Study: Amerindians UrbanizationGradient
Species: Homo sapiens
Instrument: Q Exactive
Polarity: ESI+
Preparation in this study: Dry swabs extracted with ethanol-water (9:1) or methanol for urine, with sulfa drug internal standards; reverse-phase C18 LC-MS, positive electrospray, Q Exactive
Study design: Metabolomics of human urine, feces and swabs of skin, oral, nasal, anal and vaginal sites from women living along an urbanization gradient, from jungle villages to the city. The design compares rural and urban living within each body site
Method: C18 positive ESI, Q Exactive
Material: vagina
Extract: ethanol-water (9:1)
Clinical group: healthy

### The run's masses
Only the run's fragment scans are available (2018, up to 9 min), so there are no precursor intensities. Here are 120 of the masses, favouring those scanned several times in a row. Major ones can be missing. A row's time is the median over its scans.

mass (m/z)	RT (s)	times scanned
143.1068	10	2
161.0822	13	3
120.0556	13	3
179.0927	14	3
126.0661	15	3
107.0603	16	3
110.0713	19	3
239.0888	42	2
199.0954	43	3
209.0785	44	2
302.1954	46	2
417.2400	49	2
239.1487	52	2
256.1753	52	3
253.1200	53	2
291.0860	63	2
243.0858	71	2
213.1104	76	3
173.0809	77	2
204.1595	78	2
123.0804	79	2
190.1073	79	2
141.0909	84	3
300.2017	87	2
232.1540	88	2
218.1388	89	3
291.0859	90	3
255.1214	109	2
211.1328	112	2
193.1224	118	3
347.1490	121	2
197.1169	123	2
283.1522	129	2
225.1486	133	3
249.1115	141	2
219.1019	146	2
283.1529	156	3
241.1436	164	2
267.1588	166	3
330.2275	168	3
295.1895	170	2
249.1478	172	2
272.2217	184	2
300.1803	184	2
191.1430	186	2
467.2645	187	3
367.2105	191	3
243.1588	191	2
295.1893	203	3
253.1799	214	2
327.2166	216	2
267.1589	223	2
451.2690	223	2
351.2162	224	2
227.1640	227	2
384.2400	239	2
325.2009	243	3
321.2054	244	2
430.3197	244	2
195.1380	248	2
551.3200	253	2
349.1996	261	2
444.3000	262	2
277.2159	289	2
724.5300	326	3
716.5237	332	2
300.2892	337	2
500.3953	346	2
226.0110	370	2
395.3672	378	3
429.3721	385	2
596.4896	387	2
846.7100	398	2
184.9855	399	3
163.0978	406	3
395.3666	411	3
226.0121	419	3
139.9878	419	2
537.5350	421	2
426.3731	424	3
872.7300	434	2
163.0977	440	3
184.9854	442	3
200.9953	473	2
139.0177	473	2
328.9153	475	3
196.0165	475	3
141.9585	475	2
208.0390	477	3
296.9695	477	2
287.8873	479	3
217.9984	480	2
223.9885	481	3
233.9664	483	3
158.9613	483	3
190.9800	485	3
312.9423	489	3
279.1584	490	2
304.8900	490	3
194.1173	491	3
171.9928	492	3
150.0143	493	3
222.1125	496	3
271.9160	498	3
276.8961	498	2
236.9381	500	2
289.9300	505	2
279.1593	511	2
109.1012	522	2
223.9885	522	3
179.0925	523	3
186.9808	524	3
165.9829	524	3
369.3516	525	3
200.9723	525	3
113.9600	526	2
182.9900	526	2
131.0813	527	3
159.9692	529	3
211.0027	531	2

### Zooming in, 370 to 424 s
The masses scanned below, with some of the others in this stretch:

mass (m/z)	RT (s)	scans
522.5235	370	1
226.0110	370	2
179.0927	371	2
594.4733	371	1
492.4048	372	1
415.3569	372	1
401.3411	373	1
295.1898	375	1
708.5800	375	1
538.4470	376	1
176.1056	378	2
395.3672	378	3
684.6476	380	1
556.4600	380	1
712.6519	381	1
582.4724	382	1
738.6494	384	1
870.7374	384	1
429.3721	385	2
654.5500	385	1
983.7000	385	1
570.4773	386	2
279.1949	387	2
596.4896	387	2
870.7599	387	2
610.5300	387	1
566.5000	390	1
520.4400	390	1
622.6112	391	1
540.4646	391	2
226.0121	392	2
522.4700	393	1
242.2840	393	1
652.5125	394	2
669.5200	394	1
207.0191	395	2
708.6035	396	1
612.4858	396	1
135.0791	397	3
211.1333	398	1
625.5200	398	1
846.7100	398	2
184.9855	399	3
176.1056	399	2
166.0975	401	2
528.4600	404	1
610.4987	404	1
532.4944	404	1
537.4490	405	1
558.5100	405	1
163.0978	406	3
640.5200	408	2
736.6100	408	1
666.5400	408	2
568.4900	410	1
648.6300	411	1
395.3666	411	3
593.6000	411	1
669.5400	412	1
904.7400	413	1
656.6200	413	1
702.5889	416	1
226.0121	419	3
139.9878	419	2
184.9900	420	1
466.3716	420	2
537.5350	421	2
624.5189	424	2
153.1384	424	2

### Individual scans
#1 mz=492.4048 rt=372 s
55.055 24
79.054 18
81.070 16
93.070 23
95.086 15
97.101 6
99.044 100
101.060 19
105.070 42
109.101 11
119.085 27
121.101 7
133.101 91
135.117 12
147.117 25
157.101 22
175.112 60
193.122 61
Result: C30H54NO4+; most likely C30H50O4 as [M+NH4]+. No structure assigned.
Peaks:
55.055 = C4H7+
79.054 = C6H7+
81.070 = C6H9+
93.070 = C7H9+
95.086 = C7H11+
97.101 = C7H13+
99.044 = C5H7O2+
101.060 = C5H9O2+
105.070 = C8H9+
109.101 = C8H13+
119.085 = C9H11+
135.117 = C10H15+
147.117 = C11H15+
157.101 = C12H13+
175.112 = C12H15O+
193.122 = C12H17O2+

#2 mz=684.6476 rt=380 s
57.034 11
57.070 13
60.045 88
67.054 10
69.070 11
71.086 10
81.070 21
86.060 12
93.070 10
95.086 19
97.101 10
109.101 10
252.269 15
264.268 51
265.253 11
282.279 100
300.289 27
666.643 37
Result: C42H86NO5+; most likely C42H85NO5 as [M+H]+. No structure assigned. Likely class: Sphingolipids.
Peaks:
57.034 = C3H5O+
57.070 = C4H9+
60.045 = C2H6NO+
67.054 = C5H7+
69.070 = C5H9+
71.086 = C5H11+
81.070 = C6H9+
86.060 = C4H8NO+
93.070 = C7H9+
95.086 = C7H11+
97.101 = C7H13+
109.101 = C8H13+
252.269 = C17H34N+
264.268 = C18H34N+
265.253 = C18H33O+
282.279 = C18H36NO+
300.289 = C18H38NO2+
666.643 = C42H84NO4+ (H2O lost)

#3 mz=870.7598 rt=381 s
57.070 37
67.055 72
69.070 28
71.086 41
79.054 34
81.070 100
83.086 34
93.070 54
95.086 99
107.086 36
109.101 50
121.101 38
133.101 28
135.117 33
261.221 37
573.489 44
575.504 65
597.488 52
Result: C55H100NO6+; most likely C55H96O6 as [M+NH4]+. No structure assigned.
Peaks:
57.070 = C4H9+
67.055 = C5H7+
69.070 = C5H9+
71.086 = C5H11+
79.054 = C6H7+
81.070 = C6H9+
83.086 = C6H11+
93.070 = C7H9+
95.086 = C7H11+
107.086 = C8H11+
109.101 = C8H13+
135.117 = C10H15+
261.221 = C18H29O+
573.489 = C37H65O4+
575.504 = C37H67O4+
597.488 = C39H65O4+

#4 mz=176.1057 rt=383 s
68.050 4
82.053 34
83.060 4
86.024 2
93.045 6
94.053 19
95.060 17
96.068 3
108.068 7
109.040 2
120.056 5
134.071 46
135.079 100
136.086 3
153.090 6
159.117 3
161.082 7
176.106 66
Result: Best ion formula, uncertain: C9H15NNaO+. Another ion of the same compound would help confirm this.
Peaks:
68.050 = C4H6N+
135.079 = C7H12NaO+ (C2H3N lost)
176.106 = C9H15NNaO+ (precursor)

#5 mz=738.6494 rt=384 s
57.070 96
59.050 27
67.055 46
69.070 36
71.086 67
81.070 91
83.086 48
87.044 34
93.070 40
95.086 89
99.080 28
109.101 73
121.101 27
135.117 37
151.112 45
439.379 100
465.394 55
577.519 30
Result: Small ions: 151.112 C10H15O+, 135.117 C10H15+, 109.101 C8H13+, 95.086 C7H11+, 93.070 C7H9+, 87.044 C4H7O2+, 83.086 C6H11+, 81.070 C6H9+, 71.086 C5H11+, 69.070 C5H9+, 67.055 C5H7+, 59.050 C3H7O+, 57.070 C4H9+. No confident formula. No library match.

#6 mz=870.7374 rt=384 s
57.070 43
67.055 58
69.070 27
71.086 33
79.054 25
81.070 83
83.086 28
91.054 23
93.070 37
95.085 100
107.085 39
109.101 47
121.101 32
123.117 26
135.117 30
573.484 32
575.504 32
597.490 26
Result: Best ion formula, uncertain: C58H96NO4+. Another ion of the same compound would help confirm this.
Peaks:
57.070 = C4H9+
67.055 = C5H7+
69.070 = C5H9+
71.086 = C5H11+
79.054 = C6H7+
81.070 = C6H9+
83.086 = C6H11+
91.054 = C7H7+
93.070 = C7H9+
95.085 = C7H11+
107.085 = C8H11+
109.101 = C8H13+
123.117 = C9H15+
135.117 = C10H15+
575.504 = C37H67O4+
597.490 = C39H65O4+

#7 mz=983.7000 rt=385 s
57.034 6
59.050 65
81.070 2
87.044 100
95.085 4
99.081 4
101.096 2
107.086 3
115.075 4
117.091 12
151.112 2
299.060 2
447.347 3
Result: Small ions: 87.044 C4H7O2+, 59.050 C3H7O+, 57.034 C3H5O+. No confident formula. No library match.

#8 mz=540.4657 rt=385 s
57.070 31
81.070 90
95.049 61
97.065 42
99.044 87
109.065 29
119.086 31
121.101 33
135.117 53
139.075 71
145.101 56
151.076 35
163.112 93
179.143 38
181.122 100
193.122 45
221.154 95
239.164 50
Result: Small ions: 145.101 C11H13+, 135.117 C10H15+, 119.086 C9H11+, 81.070 C6H9+, 57.070 C4H9+. No confident formula. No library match.

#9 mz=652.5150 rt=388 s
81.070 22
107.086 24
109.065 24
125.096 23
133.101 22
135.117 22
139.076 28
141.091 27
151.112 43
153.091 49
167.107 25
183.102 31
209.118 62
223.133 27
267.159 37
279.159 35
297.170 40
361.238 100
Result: C38H70NO7+; most likely C38H66O7 as [M+NH4]+. No structure assigned.
Peaks:
81.070 = C6H9+
107.086 = C8H11+
109.065 = C7H9O+
135.117 = C10H15+
139.076 = C8H11O2+
141.091 = C8H13O2+
151.112 = C10H15O+
153.091 = C9H13O2+
167.107 = C10H15O2+
183.102 = C10H15O3+
209.118 = C12H17O3+
223.133 = C13H19O3+
267.159 = C15H23O4+
279.159 = C16H23O4+
297.170 = C16H25O5+

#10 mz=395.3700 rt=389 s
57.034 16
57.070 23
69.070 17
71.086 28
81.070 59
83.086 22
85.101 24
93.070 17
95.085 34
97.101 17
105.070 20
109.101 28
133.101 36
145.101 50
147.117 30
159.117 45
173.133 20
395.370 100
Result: C29H47+; most likely C29H50O2 as [M+H-2H2O]+. No structure assigned.
Peaks:
57.070 = C4H9+
69.070 = C5H9+
71.086 = C5H11+
81.070 = C6H9+
83.086 = C6H11+
85.101 = C6H13+
93.070 = C7H9+
95.085 = C7H11+
97.101 = C7H13+
105.070 = C8H9+
109.101 = C8H13+
145.101 = C11H13+
147.117 = C11H15+
159.117 = C12H15+
173.133 = C13H17+
395.370 = C29H47+ (precursor)

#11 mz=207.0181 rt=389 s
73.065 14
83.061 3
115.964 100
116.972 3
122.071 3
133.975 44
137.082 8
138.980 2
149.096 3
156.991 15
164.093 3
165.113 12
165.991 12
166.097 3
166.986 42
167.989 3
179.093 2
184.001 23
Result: Likely inorganic or metal-containing ion. A better scan would help confirm this.

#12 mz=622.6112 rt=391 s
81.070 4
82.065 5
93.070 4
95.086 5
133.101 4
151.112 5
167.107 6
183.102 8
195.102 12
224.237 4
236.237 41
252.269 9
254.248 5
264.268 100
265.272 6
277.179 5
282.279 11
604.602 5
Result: Cer 40:1;O2, C40H79NO3, [M+H]+; ceramide by its class-specific fragments. Only the total of carbons and double bonds is known.
Peaks:
81.070 = C6H9+
82.065 = C5H8N+
95.086 = C7H11+
151.112 = C10H15O+
167.107 = C10H15O2+
183.102 = C10H15O3+
236.237 = C16H30N+
252.269 = C17H34N+
254.248 = C16H32NO+
264.268 = C18H34N+
282.279 = C18H36NO+
604.602 = C40H78NO2+ (H2O lost)

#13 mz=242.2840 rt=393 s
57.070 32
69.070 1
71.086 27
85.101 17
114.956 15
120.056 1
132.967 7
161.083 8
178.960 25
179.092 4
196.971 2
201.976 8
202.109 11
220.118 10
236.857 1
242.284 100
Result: Ion formula C16H36N+; adduct and structure open. May be an in-source fragment.

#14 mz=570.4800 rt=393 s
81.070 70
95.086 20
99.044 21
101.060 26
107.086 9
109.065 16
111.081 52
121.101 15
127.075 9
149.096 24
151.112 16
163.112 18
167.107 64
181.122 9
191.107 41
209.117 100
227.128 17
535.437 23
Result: Small ions: 107.086 C8H11+, 95.086 C7H11+, 81.070 C6H9+. No confident formula. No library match.

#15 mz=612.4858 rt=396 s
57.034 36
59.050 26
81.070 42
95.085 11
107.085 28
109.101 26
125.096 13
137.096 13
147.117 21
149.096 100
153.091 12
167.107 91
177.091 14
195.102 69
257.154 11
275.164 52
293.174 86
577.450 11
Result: Neutral losses: H2O + NH3 to 577.450. Small ions: 147.117 C11H15+, 109.101 C8H13+, 107.085 C8H11+, 95.085 C7H11+, 81.070 C6H9+, 59.050 C3H7O+, 57.034 C3H5O+. Tentative formulas, best first: C35H66NO7+ 0.46. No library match.

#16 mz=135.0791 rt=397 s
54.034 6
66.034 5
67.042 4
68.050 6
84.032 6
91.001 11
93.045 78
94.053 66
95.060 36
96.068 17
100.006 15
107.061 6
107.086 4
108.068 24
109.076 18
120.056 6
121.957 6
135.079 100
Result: Neutral losses: HCN to 108.068. Small ions: 107.061 C6H7N2+, 95.060 C5H7N2+, 93.045 C5H5N2+, 68.050 C4H6N+, 66.034 C4H4N+. No confident formula. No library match.

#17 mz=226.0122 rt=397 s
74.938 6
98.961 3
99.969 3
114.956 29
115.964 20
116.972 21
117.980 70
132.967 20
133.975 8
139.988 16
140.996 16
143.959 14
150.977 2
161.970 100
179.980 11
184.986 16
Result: Likely inorganic or metal-containing ion.

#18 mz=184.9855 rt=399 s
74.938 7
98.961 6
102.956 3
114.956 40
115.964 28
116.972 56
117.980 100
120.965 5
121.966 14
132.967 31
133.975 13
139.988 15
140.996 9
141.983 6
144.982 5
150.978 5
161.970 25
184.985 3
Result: Likely inorganic or metal-containing ion.

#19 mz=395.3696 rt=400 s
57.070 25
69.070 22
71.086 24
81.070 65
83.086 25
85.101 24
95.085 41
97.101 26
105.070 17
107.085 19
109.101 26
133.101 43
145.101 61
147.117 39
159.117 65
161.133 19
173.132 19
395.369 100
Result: C29H47+; most likely C29H50O2 as [M+H-2H2O]+. No structure assigned.
Peaks:
57.070 = C4H9+
69.070 = C5H9+
71.086 = C5H11+
81.070 = C6H9+
83.086 = C6H11+
85.101 = C6H13+
95.085 = C7H11+
97.101 = C7H13+
105.070 = C8H9+
107.085 = C8H11+
109.101 = C8H13+
145.101 = C11H13+
147.117 = C11H15+
159.117 = C12H15+
161.133 = C12H17+
173.132 = C13H17+
395.369 = C29H47+ (precursor)

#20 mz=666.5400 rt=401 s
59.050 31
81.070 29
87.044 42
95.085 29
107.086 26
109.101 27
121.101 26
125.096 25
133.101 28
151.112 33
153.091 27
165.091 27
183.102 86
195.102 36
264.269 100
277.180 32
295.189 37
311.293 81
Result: Small ions: 109.101 C8H13+, 107.086 C8H11+, 95.085 C7H11+, 87.044 C4H7O2+, 81.070 C6H9+, 59.050 C3H7O+. No confident formula. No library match.

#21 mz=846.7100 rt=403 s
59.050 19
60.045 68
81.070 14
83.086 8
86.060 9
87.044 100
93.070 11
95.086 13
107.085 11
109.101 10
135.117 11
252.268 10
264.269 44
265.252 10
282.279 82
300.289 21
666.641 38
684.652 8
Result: Small ions: 135.117 C10H15+, 109.101 C8H13+, 107.085 C8H11+, 95.086 C7H11+, 93.070 C7H9+, 87.044 C4H7O2+, 86.060 C4H8NO+, 83.086 C6H11+, 81.070 C6H9+, 60.045 C2H6NO+, 59.050 C3H7O+. No confident formula. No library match.

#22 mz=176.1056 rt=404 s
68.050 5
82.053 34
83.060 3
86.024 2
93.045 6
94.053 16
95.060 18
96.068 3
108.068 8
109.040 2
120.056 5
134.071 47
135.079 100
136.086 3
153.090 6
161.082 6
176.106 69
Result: No confident formula. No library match.

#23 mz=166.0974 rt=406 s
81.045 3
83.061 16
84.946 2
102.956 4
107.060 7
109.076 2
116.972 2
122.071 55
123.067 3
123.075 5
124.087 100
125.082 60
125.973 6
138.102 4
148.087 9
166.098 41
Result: C8H12N3O+; most likely C8H11N3O as [M+H]+. No structure assigned.
Peaks:
83.061 = C4H7N2+ (C4H5NO lost)
107.060 = C6H7N2+ (C2H5NO lost)
122.071 = C6H8N3+ (C2H4O lost)
124.087 = C6H10N3+ (C2H2O lost)
148.087 = C8H10N3+ (H2O lost)
166.098 = C8H12N3O+ (precursor)
Candidates for C8H11N3O [M+H]+, with the chance of each:
N-[(2-methylpyrimidin-4-yl)methyl]acetamide, CC(=O)NCc1ccnc(C)n1, p=5%
CC(=O)Cc1cnc(C)nc1N (in silico), p=5%
Cc1ncc(CCC=O)c(N)n1 (in silico), p=3%
not listed, p=87%

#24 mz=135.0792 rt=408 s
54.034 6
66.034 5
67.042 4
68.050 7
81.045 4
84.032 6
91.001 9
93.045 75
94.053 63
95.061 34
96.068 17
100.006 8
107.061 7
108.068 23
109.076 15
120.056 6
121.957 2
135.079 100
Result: Neutral losses: HCN to 108.068. Small ions: 120.056 C6H6N3+, 107.061 C6H7N2+, 95.061 C5H7N2+, 93.045 C5H5N2+, 81.045 C4H5N2+, 68.050 C4H6N+, 66.034 C4H4N+. No confident formula. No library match.

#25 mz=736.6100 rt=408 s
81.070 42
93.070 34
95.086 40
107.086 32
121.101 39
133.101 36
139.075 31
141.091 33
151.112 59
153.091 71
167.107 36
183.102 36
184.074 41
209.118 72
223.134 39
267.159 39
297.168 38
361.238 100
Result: Tentative formulas, best first: C44H82NO7+ 0.60. Top candidate: [M+H]+ of C44H81NO7. If C44H82NO7+: assigned product ions: 361.238 C22H33O4+, 267.159 C15H23O4+, 223.134 C13H19O3+, 209.118 C12H17O3+, 183.102 C10H15O3+, 167.107 C10H15O2+, 153.091 C9H13O2+, 151.112 C10H15O+, 141.091 C8H13O2+, 139.075 C8H11O2+, 107.086 C8H11+, 95.086 C7H11+, 93.070 C7H9+, 81.070 C6H9+. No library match.

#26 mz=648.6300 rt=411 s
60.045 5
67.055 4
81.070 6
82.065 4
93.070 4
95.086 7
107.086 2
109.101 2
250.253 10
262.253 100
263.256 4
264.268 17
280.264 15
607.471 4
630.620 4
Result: C42H82NO3+; most likely C42H81NO3 as [M+H]+. No structure assigned.
Peaks:
60.045 = C2H6NO+
67.055 = C5H7+
81.070 = C6H9+
95.086 = C7H11+
250.253 = C17H32N+
262.253 = C18H32N+
264.268 = C18H34N+
280.264 = C18H34NO+
630.620 = C42H80NO2+ (H2O lost)

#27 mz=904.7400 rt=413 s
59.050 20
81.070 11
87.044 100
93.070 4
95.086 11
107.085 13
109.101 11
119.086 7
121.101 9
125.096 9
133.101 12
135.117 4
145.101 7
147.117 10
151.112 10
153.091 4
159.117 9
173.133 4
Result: Small ions: 159.117 C12H15+, 147.117 C11H15+, 145.101 C11H13+, 119.086 C9H11+, 109.101 C8H13+, 107.085 C8H11+, 95.086 C7H11+, 87.044 C4H7O2+, 81.070 C6H9+, 59.050 C3H7O+. No confident formula. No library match.

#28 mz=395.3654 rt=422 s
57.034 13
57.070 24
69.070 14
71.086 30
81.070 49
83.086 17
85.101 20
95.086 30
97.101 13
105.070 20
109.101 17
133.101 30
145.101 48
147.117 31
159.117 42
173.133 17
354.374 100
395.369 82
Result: C29H47+; most likely C29H50O2 as [M+H-2H2O]+. No structure assigned. Likely class: Steroids and steroid derivatives.
Peaks:
57.070 = C4H9+
69.070 = C5H9+
71.086 = C5H11+
81.070 = C6H9+
83.086 = C6H11+
85.101 = C6H13+
95.086 = C7H11+
97.101 = C7H13+
105.070 = C8H9+
109.101 = C8H13+
145.101 = C11H13+
147.117 = C11H15+
159.117 = C12H15+
173.133 = C13H17+
395.369 = C29H47+ (precursor)

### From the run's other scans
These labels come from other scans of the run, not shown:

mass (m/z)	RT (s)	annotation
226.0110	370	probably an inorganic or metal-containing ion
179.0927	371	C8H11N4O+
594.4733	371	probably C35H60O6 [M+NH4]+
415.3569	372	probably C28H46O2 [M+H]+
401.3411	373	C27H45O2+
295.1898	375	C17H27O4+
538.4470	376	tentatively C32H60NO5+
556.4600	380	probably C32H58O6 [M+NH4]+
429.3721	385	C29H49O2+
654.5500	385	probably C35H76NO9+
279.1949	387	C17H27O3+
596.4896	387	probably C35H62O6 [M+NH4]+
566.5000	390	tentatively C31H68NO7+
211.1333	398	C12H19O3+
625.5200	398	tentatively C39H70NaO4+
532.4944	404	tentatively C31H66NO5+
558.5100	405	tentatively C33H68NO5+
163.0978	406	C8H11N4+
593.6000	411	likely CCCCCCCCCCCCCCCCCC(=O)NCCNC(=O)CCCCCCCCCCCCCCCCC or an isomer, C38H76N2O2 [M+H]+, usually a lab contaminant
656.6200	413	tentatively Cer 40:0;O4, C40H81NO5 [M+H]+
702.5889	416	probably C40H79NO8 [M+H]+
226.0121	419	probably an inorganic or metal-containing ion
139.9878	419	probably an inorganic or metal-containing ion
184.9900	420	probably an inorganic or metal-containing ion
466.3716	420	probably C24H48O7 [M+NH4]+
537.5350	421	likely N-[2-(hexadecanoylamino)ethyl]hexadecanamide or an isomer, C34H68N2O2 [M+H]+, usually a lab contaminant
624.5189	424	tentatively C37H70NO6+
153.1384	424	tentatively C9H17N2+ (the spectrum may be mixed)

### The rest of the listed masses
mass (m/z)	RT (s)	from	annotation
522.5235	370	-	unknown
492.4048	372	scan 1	probably C30H50O4 [M+NH4]+
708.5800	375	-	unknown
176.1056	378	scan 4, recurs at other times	tentatively C9H15NNaO+ (perhaps background, or a peak's tail)
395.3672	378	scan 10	probably C29H50O2 [M+H-2H2O]+
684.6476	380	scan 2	probably C42H85NO5 [M+H]+
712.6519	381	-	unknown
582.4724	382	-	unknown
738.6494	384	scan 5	unknown
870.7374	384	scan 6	tentatively C58H96NO4+
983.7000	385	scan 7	unknown
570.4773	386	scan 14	unknown
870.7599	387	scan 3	probably C55H96O6 [M+NH4]+
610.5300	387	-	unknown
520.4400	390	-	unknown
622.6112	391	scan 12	Cer 40:1;O2, C40H79NO3 [M+H]+
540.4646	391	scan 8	unknown
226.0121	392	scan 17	probably an inorganic or metal-containing ion
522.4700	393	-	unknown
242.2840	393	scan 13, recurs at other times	probably C16H36N+ (perhaps background, or a peak's tail)
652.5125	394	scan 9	probably C38H66O7 [M+NH4]+
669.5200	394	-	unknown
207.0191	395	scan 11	probably an inorganic or metal-containing ion
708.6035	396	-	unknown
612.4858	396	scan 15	unknown
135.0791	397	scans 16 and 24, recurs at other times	unknown (perhaps background, or a peak's tail)
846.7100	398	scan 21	unknown
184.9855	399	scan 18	probably an inorganic or metal-containing ion
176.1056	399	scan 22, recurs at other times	unknown (perhaps background, or a peak's tail)
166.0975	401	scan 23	probably C8H11N3O [M+H]+
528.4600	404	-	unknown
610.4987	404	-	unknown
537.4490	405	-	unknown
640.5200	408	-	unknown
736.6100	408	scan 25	unknown
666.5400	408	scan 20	unknown
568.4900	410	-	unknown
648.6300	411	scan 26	probably C42H81NO3 [M+H]+
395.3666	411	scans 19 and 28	probably C29H50O2 [M+H-2H2O]+
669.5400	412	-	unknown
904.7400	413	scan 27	unknown